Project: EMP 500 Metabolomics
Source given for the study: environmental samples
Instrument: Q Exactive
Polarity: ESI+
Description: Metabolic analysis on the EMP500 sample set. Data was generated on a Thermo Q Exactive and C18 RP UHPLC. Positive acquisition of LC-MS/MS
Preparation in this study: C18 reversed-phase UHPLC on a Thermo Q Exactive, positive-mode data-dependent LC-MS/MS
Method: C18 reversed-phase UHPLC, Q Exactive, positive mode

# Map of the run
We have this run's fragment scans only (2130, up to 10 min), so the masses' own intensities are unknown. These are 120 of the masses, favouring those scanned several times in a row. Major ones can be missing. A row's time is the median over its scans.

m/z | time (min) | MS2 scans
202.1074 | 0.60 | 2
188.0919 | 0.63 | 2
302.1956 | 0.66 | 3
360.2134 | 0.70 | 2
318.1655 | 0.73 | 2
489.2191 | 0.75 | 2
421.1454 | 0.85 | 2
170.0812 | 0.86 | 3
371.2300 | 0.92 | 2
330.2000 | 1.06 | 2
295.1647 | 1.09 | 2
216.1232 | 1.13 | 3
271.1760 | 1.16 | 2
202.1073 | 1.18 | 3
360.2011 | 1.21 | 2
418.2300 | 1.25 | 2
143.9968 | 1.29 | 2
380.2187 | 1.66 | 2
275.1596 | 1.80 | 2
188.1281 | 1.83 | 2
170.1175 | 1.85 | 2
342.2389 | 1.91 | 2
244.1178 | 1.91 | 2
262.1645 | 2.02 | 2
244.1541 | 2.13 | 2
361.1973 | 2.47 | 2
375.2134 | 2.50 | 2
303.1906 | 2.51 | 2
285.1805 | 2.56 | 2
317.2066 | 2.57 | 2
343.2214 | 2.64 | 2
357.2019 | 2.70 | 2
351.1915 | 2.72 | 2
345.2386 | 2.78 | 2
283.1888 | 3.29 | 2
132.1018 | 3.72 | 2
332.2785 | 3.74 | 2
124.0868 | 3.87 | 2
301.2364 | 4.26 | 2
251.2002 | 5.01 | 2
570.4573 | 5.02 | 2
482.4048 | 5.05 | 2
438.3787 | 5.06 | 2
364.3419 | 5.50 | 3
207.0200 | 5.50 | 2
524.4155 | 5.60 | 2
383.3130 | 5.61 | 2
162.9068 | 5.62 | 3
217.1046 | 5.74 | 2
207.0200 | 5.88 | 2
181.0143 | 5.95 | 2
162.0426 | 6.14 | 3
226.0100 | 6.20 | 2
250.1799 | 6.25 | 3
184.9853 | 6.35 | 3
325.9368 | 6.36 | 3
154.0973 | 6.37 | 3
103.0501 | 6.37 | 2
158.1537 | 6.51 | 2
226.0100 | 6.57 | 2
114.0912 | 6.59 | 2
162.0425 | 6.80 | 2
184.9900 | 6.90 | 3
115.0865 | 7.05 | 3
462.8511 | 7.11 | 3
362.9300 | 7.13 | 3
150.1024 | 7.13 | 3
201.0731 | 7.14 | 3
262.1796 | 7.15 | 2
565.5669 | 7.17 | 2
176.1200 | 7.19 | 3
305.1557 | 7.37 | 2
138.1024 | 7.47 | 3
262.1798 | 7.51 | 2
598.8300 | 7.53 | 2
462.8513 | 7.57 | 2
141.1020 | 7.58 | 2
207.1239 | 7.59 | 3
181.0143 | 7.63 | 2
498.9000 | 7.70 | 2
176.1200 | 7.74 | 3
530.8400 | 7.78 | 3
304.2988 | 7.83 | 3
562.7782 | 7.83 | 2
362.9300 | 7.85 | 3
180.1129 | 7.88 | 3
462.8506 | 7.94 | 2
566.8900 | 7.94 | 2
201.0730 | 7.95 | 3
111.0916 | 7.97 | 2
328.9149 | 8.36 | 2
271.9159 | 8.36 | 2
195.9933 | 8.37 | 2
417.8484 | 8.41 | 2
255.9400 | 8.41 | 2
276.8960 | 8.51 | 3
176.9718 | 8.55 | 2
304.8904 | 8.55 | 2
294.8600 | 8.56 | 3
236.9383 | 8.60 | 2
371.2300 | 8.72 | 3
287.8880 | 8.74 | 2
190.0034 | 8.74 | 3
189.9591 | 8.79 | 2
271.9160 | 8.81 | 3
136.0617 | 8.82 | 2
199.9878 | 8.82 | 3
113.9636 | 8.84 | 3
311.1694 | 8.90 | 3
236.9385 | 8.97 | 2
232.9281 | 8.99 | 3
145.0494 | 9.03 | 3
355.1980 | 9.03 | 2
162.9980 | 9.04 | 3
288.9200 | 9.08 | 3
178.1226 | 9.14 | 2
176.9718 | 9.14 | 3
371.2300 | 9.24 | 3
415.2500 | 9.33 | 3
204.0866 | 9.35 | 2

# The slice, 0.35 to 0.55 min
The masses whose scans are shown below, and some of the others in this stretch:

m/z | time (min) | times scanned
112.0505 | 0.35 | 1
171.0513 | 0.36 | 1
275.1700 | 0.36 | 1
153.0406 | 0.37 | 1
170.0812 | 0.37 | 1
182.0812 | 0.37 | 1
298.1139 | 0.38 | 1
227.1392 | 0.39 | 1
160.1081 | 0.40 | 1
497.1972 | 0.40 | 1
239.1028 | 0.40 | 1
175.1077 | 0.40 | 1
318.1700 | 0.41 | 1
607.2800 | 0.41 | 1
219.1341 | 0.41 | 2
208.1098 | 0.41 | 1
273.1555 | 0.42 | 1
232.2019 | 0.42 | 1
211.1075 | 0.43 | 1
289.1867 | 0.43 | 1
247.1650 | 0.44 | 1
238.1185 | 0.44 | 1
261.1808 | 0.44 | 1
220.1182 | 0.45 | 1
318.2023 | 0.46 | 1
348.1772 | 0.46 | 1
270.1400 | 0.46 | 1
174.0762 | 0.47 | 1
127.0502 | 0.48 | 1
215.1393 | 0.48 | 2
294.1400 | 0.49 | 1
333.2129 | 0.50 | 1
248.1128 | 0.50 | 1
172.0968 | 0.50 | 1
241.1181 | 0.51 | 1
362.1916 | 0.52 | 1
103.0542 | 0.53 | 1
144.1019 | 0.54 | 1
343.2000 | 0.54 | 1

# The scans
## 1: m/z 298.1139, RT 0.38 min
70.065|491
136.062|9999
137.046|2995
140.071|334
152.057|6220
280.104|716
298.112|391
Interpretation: Ion formula C11H16N5O5+; adduct and structure open. (p = 1.00). Class: Purine nucleosides.
Assigned peaks:
  70.065 C4H8N+
  136.062 C5H6N5+
  137.046 C5H5N4O+
  152.057 C5H6N5O+
  280.104 C11H14N5O4+ loss of H2O
  298.112 C11H16N5O5+ (precursor)

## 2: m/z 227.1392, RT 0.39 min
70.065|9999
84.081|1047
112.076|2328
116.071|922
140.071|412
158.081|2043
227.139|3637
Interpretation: Ion formula C11H19N2O3+; adduct and structure open. (p = 1.00). Class: Carboxylic acids and derivatives.
Assigned peaks:
  70.065 C4H8N+
  84.081 C5H10N+
  112.076 C6H10NO+
  116.071 C5H10NO2+
  140.071 C7H10NO2+ loss of C4H9NO
  158.081 C7H12NO3+ loss of C4H7N
  227.139 C11H19N2O3+ (precursor)

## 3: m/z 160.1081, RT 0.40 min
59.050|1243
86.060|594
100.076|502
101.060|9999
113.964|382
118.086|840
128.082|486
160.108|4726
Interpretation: Ion C6H14N3O2+, likely [M+H]+ of C6H13N3O2; structure open. (p = 0.98). Class: Carboxylic acids and derivatives.
Chance of each structure for C6H13N3O2 [M+H]+:
  Guanidinobutyric acid methyl ester, COC(=O)CCCNC(=N)N: 0.37
  delta-guanidinovaleric acid, N=C(N)NCCCCC(=O)O: 0.07
  something else: 0.56
Assigned peaks:
  59.050 C3H7O+
  86.060 C4H8NO+ loss of C2H6N2O
  100.076 C5H10NO+ loss of CH4N2O
  101.060 C5H9O2+ loss of CH5N3
  118.086 C5H12NO2+ loss of CH2N2
  128.082 C5H10N3O+ loss of CH4O
  160.108 C6H14N3O2+ (precursor)

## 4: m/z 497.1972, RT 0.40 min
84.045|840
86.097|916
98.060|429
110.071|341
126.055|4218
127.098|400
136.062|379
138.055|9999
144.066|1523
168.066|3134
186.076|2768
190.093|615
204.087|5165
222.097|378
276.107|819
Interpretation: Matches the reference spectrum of (NAG)(NAM)-None. Formula C19H32N2O13, ion [M+H]+, structure CC(=O)NC1C(OC2C(CO)OC(O)C(NC(C)=O)C2OC(C)C(=O)O)OC(CO)C(O)C1O. (Organic oxygen compounds > Organooxygen compounds).
Assigned peaks:
  84.045 C4H6NO+
  98.060 C5H8NO+
  126.055 C6H8NO2+
  138.055 C7H8NO2+
  144.066 C6H10NO3+
  168.066 C8H10NO3+
  186.076 C8H12NO4+
  204.087 C8H14NO5+ HexNAc oxonium
  276.107 C11H18NO7+ from *C1C(CO)OC(O)C(NC(C)=O)C1OC(C)C(=O)O

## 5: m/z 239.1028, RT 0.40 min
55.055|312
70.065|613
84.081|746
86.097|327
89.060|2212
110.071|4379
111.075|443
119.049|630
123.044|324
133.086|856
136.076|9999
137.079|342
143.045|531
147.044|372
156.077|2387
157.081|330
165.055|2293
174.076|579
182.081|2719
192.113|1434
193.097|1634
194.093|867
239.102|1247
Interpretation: Ion formula C11H15N2O4+; adduct and structure open. (p = 1.00). Class: Carboxylic acids and derivatives.
Assigned peaks:
  70.065 C4H8N+
  84.081 C5H10N+
  89.060 C4H9O2+
  119.049 C8H7O+
  136.076 C8H10NO+
  143.045 C5H7N2O3+ loss of C6H8O
  165.055 C9H9O3+ loss of C2H6N2O
  174.076 C7H12NO4+ loss of C4H3N
  182.081 C9H12NO3+ loss of C2H3NO
  193.097 C10H13N2O2+ loss of CH2O2
  239.102 C11H15N2O4+ (precursor)

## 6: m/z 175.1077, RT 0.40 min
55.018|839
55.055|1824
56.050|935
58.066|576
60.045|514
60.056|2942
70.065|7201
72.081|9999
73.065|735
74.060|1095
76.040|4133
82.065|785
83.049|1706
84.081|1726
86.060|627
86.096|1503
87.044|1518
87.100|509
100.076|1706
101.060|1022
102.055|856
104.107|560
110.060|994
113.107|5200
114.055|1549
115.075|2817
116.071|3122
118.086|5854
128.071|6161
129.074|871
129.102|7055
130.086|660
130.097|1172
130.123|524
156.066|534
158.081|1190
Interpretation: Ion C7H15N2O3+, likely [M+H]+ of C7H14N2O3; structure open. (p = 0.84). Class: Carboxylic acids and derivatives.
Chance of each structure for C7H14N2O3 [M+H]+:
  Gly-Val, CC(C)C(NC(=O)CN)C(=O)O: 0.22
  something else: 0.78
Assigned peaks:
  55.018 C3H3O+
  55.055 C4H7+
  56.050 C3H6N+
  58.066 C3H8N+
  60.045 C2H6NO+
  70.065 C4H8N+
  72.081 C4H10N+
  73.065 C4H9O+
  74.060 C3H8NO+
  76.040 C2H6NO2+ loss of C5H9NO
  82.065 C5H8N+ loss of C2H7NO3
  83.049 C5H7O+ loss of C2H8N2O2
  84.081 C5H10N+ loss of C2H5NO3
  86.060 C4H8NO+ loss of C3H7NO2
  86.096 C5H12N+ loss of C2H3NO3
  87.044 C4H7O2+ loss of C3H8N2O
  100.076 C5H10NO+ loss of C2H5NO2
  101.060 C5H9O2+ loss of C2H6N2O
  102.055 C4H8NO2+ loss of C3H7NO
  104.107 C5H14NO+ loss of C2HNO2
  110.060 C6H8NO+
  113.107 C6H13N2+ loss of CH2O3
  114.055 C5H8NO2+ loss of C2H7NO
  115.075 C6H11O2+ loss of CH4N2O
  116.071 C5H10NO2+ loss of C2H5NO
  118.086 C5H12NO2+ loss of C2H3NO
  128.071 C6H10NO2+ loss of CH5NO
  129.102 C6H13N2O+ loss of CH2O2
  130.086 C6H12NO2+ loss of CH3NO
  158.081 C7H12NO3+ loss of NH3

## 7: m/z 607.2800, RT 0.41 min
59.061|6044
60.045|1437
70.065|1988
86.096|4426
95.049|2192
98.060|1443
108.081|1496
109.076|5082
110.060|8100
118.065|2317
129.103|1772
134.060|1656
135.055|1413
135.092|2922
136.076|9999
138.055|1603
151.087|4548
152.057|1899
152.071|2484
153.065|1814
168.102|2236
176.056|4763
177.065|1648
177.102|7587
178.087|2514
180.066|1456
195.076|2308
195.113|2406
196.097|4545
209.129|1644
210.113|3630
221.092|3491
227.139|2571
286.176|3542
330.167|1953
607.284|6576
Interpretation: By mass alone: 152.071 C8H10NO2+, 151.087 C8H11N2O+, 138.055 C7H8NO2+, 136.076 C8H10NO+, 135.092 C8H11N2+, 129.103 C6H13N2O+, 118.065 C8H8N+, 110.060 C6H8NO+, 109.076 C6H9N2+, 108.081 C7H10N+, 86.096 C5H12N+, 70.065 C4H8N+, 60.045 C2H6NO+, 59.061 C2H7N2+. Possible markers: 136.076 (tyrosine immonium), 86.096 (leucine or isoleucine immonium), 70.065 (proline immonium). Ranked ion formulas (unconfirmed): C37H39N2O6+ 0.08.

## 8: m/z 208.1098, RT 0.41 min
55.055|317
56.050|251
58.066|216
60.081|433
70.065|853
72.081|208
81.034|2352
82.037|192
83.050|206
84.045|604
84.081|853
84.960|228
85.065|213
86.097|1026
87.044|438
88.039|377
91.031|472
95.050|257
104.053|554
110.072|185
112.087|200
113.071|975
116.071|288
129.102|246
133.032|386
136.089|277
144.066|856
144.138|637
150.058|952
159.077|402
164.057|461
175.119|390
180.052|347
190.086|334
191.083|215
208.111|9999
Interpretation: By mass alone: 129.102 C6H13N2O+, 116.071 C5H10NO2+, 113.071 C5H9N2O+, 95.050 C6H7O+, 88.039 C3H6NO2+, 87.044 C4H7O2+, 86.097 C5H12N+, 85.065 C5H9O+, 84.081 C5H10N+, 84.045 C4H6NO+, 83.050 C5H7O+, 81.034 C5H5O+, 72.081 C4H10N+, 70.065 C4H8N+, 60.081 C3H10N+, 58.066 C3H8N+, 56.050 C3H6N+, 55.055 C4H7+. Possible markers: 86.097 (leucine or isoleucine immonium), 84.081 (lysine or pipecolate immonium), 84.045 (glutamate or glutamine fragment).

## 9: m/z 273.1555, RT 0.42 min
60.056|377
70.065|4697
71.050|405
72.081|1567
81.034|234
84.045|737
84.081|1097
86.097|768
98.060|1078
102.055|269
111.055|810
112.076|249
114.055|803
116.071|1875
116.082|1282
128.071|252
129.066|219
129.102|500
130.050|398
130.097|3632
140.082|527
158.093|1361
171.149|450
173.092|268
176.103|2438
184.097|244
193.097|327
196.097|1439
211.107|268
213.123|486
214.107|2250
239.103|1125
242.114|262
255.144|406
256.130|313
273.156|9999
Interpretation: Ion C11H21N4O4+, likely [M+H]+ of C11H20N4O4; structure open. (p = 0.99). Class: Carboxylic acids and derivatives.
Assigned peaks:
  70.065 C4H8N+
  71.050 C4H7O+
  72.081 C4H10N+
  81.034 C5H5O+
  84.045 C4H6NO+
  84.081 C5H10N+
  86.097 C5H12N+
  98.060 C5H8NO+
  102.055 C4H8NO2+
  111.055 C5H7N2O+
  112.076 C6H10NO+
  114.055 C5H8NO2+
  116.071 C5H10NO2+
  116.082 C4H10N3O+
  128.071 C6H10NO2+
  129.066 C5H9N2O2+
  129.102 C6H13N2O+
  130.050 C5H8NO3+
  130.097 C5H12N3O+
  140.082 C6H10N3O+
  158.093 C6H12N3O2+
  171.149 C9H19N2O+
  173.092 C7H13N2O3+
  176.103 C6H14N3O3+ loss of C5H7NO
  184.097 C9H14NO3+ loss of C2H7N3O
  193.097 C10H13N2O2+
  196.097 C10H14NO3+ loss of CH7N3O
  211.107 C10H15N2O3+ loss of CH6N2O
  213.123 C10H17N2O3+ loss of CH4N2O
  214.107 C10H16NO4+ loss of CH5N3
  242.114 C10H16N3O4+ loss of CH5N
  255.144 C11H19N4O3+ loss of H2O
  256.130 C11H18N3O4+ loss of NH3
  273.156 C11H21N4O4+ (precursor)

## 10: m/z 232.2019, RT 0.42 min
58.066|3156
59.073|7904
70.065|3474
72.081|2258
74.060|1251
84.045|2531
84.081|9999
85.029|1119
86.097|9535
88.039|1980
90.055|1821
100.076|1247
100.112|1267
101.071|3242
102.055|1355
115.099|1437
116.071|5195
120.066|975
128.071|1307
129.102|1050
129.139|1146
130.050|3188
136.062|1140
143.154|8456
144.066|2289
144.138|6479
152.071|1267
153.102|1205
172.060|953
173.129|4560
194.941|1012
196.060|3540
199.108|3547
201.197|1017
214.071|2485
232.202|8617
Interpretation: Precursor loses C3H9N to 173.129. By mass alone: 144.138 C8H18NO+, 143.154 C8H19N2+, 129.139 C7H17N2+, 129.102 C6H13N2O+, 116.071 C5H10NO2+, 102.055 C4H8NO2+, 101.071 C4H9N2O+, 100.112 C6H14N+, 90.055 C3H8NO2+, 88.039 C3H6NO2+, 86.097 C5H12N+, 84.081 C5H10N+, 74.060 C3H8NO+, 72.081 C4H10N+, 70.065 C4H8N+, 58.066 C3H8N+. Possible markers: 86.097 (leucine or isoleucine immonium), 84.081 (lysine or pipecolate immonium), 70.065 (proline immonium). Ranked ion formulas (unconfirmed): C11H26N3O2+ 0.17.

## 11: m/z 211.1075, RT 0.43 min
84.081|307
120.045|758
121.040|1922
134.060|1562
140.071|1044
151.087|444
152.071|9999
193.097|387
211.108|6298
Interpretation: Ion C10H15N2O3+, likely [M+H]+ of C10H14N2O3; structure open. (p = 0.70).
Chance of each structure for C10H14N2O3 [M+H]+:
  CC(=O)NCc1c(CO)cnc(C)c1O: 0.53
  something else: 0.47
Assigned peaks:
  120.045 C7H6NO+ loss of C3H9NO2
  121.040 C6H5N2O+ loss of C4H10O2
  134.060 C8H8NO+ loss of C2H7NO2
  140.071 C7H10NO2+ loss of C3H5NO
  151.087 C8H11N2O+ loss of C2H4O2
  152.071 C8H10NO2+ loss of C2H5NO
  211.108 C10H15N2O3+ (precursor)

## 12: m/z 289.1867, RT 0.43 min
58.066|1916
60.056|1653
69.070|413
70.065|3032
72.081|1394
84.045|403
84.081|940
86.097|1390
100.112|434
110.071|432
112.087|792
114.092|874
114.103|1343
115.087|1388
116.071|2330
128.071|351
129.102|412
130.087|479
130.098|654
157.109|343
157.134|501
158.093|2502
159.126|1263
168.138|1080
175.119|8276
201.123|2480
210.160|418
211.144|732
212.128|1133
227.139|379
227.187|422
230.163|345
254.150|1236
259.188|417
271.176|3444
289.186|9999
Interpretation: Ion C12H25N4O4+, likely [M+H]+ of C12H24N4O4; structure open. (p = 0.98). Class: Carboxylic acids and derivatives.
Assigned peaks:
  58.066 C3H8N+
  69.070 C5H9+
  70.065 C4H8N+
  72.081 C4H10N+
  84.045 C4H6NO+
  84.081 C5H10N+
  86.097 C5H12N+
  100.112 C6H14N+
  110.071 C5H8N3+
  112.087 C5H10N3+
  114.092 C6H12NO+
  114.103 C5H12N3+
  115.087 C5H11N2O+
  116.071 C5H10NO2+
  128.071 C6H10NO2+
  129.102 C6H13N2O+
  130.087 C6H12NO2+
  130.098 C5H12N3O+
  157.109 C6H13N4O+
  157.134 C8H17N2O+
  158.093 C6H12N3O2+
  168.138 C10H18NO+
  175.119 C6H15N4O2+
  201.123 C9H17N2O3+ loss of C3H8N2O
  210.160 C11H20N3O+ loss of CH5NO3
  211.144 C11H19N2O2+ loss of CH6N2O2
  212.128 C11H18NO3+ loss of CH7N3O
  227.139 C11H19N2O3+ loss of CH6N2O
  227.187 C11H23N4O+ loss of CH2O3
  254.150 C12H20N3O3+ loss of H2O + NH3
  271.176 C12H23N4O3+ loss of H2O
  289.186 C12H25N4O4+ (precursor)

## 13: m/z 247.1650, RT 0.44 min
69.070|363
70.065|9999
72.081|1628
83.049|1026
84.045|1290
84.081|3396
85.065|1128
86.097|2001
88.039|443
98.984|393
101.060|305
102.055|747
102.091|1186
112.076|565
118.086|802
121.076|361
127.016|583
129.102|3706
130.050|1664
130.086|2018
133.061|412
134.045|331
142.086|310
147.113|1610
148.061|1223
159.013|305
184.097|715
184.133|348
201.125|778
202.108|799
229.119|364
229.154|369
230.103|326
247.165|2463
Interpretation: Ion formula C11H23N2O4+; adduct and structure open. (p = 1.00). Class: Carboxylic acids and derivatives.
Assigned peaks:
  70.065 C4H8N+
  72.081 C4H10N+
  83.049 C5H7O+
  84.045 C4H6NO+
  84.081 C5H10N+
  85.065 C5H9O+
  86.097 C5H12N+
  88.039 C3H6NO2+
  102.055 C4H8NO2+
  102.091 C5H12NO+
  112.076 C6H10NO+
  118.086 C5H12NO2+
  129.102 C6H13N2O+
  130.050 C5H8NO3+
  130.086 C6H12NO2+
  133.061 C4H9N2O3+
  147.113 C6H15N2O2+
  148.061 C5H10NO4+ loss of C6H13N
  184.097 C9H14NO3+
  202.108 C9H16NO4+ loss of C2H7N
  247.165 C11H23N2O4+ (precursor)

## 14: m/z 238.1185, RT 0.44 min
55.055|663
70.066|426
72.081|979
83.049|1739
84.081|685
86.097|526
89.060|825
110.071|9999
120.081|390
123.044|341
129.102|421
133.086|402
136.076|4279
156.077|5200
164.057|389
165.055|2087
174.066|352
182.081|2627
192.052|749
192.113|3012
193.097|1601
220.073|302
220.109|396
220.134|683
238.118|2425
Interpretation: Ion C11H16N3O3+, likely [M+H]+ of C11H15N3O3; structure open. (p = 0.99). Class: Carboxylic acids and derivatives.
Chance of each structure for C11H15N3O3 [M+H]+:
  CC=C(C)C(=O)NC(Cc1cnc[nH]1)C(=O)O: 0.09
  CCC=CC(=O)NC(Cc1cnc[nH]1)C(=O)O (in silico): 0.04
  something else: 0.87
Assigned peaks:
  55.055 C4H7+
  70.066 C4H8N+
  72.081 C4H10N+
  83.049 C5H7O+
  84.081 C5H10N+
  86.097 C5H12N+
  110.071 C5H8N3+
  129.102 C6H13N2O+
  136.076 C8H10NO+
  156.077 C6H10N3O2+ loss of C5H6O
  165.055 C9H9O3+ loss of C2H7N3
  182.081 C9H12NO3+ loss of C2H4N2
  192.113 C10H14N3O+ loss of CH2O2
  193.097 C10H13N2O2+ loss of CH3NO
  238.118 C11H16N3O3+ (precursor)

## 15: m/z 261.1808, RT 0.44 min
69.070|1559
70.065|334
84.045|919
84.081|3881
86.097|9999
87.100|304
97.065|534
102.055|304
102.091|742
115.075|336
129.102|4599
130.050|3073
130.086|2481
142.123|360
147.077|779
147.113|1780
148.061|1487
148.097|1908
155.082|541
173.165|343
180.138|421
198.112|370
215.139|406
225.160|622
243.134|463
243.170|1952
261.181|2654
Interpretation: Level 3: related to the [M+H]+ ion of Lysyl-Isoleucine, CCC(C)C(NC(=O)C(N)CCCCN)C(=O)O, with +O -HN (+0.9840 Da). So [M+H]+ of C12H24N2O4. Treat the relationship as a lead only.
Assigned peaks:
  69.070 C5H9+
  70.065 C4H8N+
  84.045 C4H6NO+
  84.081 C5H10N+
  86.097 C5H12N+
  102.055 C4H8NO2+
  102.091 C5H12NO+
  129.102 C6H13N2O+
  130.050 C5H8NO3+
  130.086 C6H12NO2+
  147.077 C5H11N2O3+
  147.113 C6H15N2O2+
  148.061 C5H10NO4+
  148.097 C6H14NO3+
  243.170 C12H23N2O3+ loss of H2O
  261.181 C12H25N2O4+ (precursor)

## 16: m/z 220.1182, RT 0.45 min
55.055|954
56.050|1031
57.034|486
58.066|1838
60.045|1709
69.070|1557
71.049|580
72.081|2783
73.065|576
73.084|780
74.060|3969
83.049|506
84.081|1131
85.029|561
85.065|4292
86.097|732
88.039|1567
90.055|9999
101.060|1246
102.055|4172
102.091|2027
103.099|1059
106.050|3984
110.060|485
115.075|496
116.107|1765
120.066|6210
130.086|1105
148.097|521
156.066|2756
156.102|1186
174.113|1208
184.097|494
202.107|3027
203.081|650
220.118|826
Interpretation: Ion C9H18NO5+, likely [M+H]+ of C9H17NO5; structure open. (p = 1.00). Class: Carboxylic acids and derivatives.
Assigned peaks:
  55.055 C4H7+
  56.050 C3H6N+
  57.034 C3H5O+
  58.066 C3H8N+
  60.045 C2H6NO+
  69.070 C5H9+
  71.049 C4H7O+
  72.081 C4H10N+
  73.065 C4H9O+
  74.060 C3H8NO+
  83.049 C5H7O+
  84.081 C5H10N+
  85.029 C4H5O2+
  85.065 C5H9O+
  86.097 C5H12N+
  88.039 C3H6NO2+
  90.055 C3H8NO2+
  101.060 C5H9O2+
  102.055 C4H8NO2+
  102.091 C5H12NO+
  106.050 C3H8NO3+
  110.060 C6H8NO+
  115.075 C6H11O2+
  116.107 C6H14NO+
  120.066 C4H10NO3+
  130.086 C6H12NO2+ loss of C3H6O3
  148.097 C6H14NO3+ loss of C3H4O2
  156.066 C7H10NO3+
  156.102 C8H14NO2+ loss of CH2O2 + H2O
  174.113 C8H16NO3+ loss of CH2O2
  184.097 C9H14NO3+ loss of 2 H2O
  202.107 C9H16NO4+ loss of H2O
  220.118 C9H18NO5+ (precursor)

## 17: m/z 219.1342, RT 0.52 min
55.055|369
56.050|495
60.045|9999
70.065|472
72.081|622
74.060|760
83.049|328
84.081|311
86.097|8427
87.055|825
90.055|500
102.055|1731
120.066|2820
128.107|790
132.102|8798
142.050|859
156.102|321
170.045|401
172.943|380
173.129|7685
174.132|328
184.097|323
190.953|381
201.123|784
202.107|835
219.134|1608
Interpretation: C9H18N2O4, seen as [M+H]+. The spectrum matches Serylleucine, C(N)(CO)C(=O)NC(CC(C)C)C(=O)O (MSI level 2). The isomer Ser-Ile (CCC(C)C(NC(=O)C(N)CO)C(=O)O) fits about as well. Class: Organic acids and derivatives / Carboxylic acids and derivatives.
Assigned peaks:
  60.045 C2H6NO+
  70.065 C4H8N+
  72.081 C4H10N+
  74.060 C3H8NO+
  84.081 C5H10N+
  86.097 C5H12N+
  87.055 C3H7N2O+
  128.107 C7H14NO+ loss of C2H5NO3
  132.102 C6H14NO2+ loss of C3H5NO2
  173.129 C8H17N2O2+ loss of CH2O2
  201.123 C9H17N2O3+ loss of H2O
  219.134 C9H19N2O4+ (precursor)

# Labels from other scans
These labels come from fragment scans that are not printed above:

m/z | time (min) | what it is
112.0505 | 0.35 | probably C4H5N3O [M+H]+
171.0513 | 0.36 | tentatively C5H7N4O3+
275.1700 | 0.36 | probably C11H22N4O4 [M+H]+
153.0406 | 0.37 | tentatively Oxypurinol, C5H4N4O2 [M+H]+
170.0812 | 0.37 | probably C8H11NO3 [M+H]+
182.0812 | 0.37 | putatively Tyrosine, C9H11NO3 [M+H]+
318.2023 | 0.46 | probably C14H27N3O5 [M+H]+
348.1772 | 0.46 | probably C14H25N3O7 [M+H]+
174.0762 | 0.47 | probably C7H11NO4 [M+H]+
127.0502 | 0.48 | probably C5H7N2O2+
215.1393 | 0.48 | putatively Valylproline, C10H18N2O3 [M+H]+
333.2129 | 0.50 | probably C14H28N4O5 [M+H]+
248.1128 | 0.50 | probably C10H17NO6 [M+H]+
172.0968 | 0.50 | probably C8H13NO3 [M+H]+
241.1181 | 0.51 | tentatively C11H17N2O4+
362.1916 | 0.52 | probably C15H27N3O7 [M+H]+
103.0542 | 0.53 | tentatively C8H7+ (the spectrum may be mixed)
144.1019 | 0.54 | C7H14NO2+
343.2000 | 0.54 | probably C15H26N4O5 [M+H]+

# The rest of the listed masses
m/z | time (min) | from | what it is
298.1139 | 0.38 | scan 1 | C11H16N5O5+
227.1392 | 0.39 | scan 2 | C11H19N2O3+
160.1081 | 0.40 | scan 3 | probably C6H13N3O2 [M+H]+
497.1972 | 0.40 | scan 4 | putatively (NAG)(NAM)-None, C19H32N2O13 [M+H]+
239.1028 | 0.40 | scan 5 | C11H15N2O4+
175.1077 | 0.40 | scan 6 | probably C7H14N2O3 [M+H]+
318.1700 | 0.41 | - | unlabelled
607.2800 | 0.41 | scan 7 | unlabelled
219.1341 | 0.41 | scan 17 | putatively Serylleucine or an isomer, C9H18N2O4 [M+H]+
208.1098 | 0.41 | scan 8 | unlabelled
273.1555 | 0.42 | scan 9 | probably C11H20N4O4 [M+H]+
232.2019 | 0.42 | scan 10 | unlabelled
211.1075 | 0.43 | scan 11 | probably C10H14N2O3 [M+H]+
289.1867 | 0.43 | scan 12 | probably C12H24N4O4 [M+H]+
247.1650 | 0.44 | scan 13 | C11H23N2O4+
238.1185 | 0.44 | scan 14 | probably C11H15N3O3 [M+H]+
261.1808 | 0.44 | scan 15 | probably C12H24N2O4 [M+H]+
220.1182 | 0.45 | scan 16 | probably C9H17NO5 [M+H]+
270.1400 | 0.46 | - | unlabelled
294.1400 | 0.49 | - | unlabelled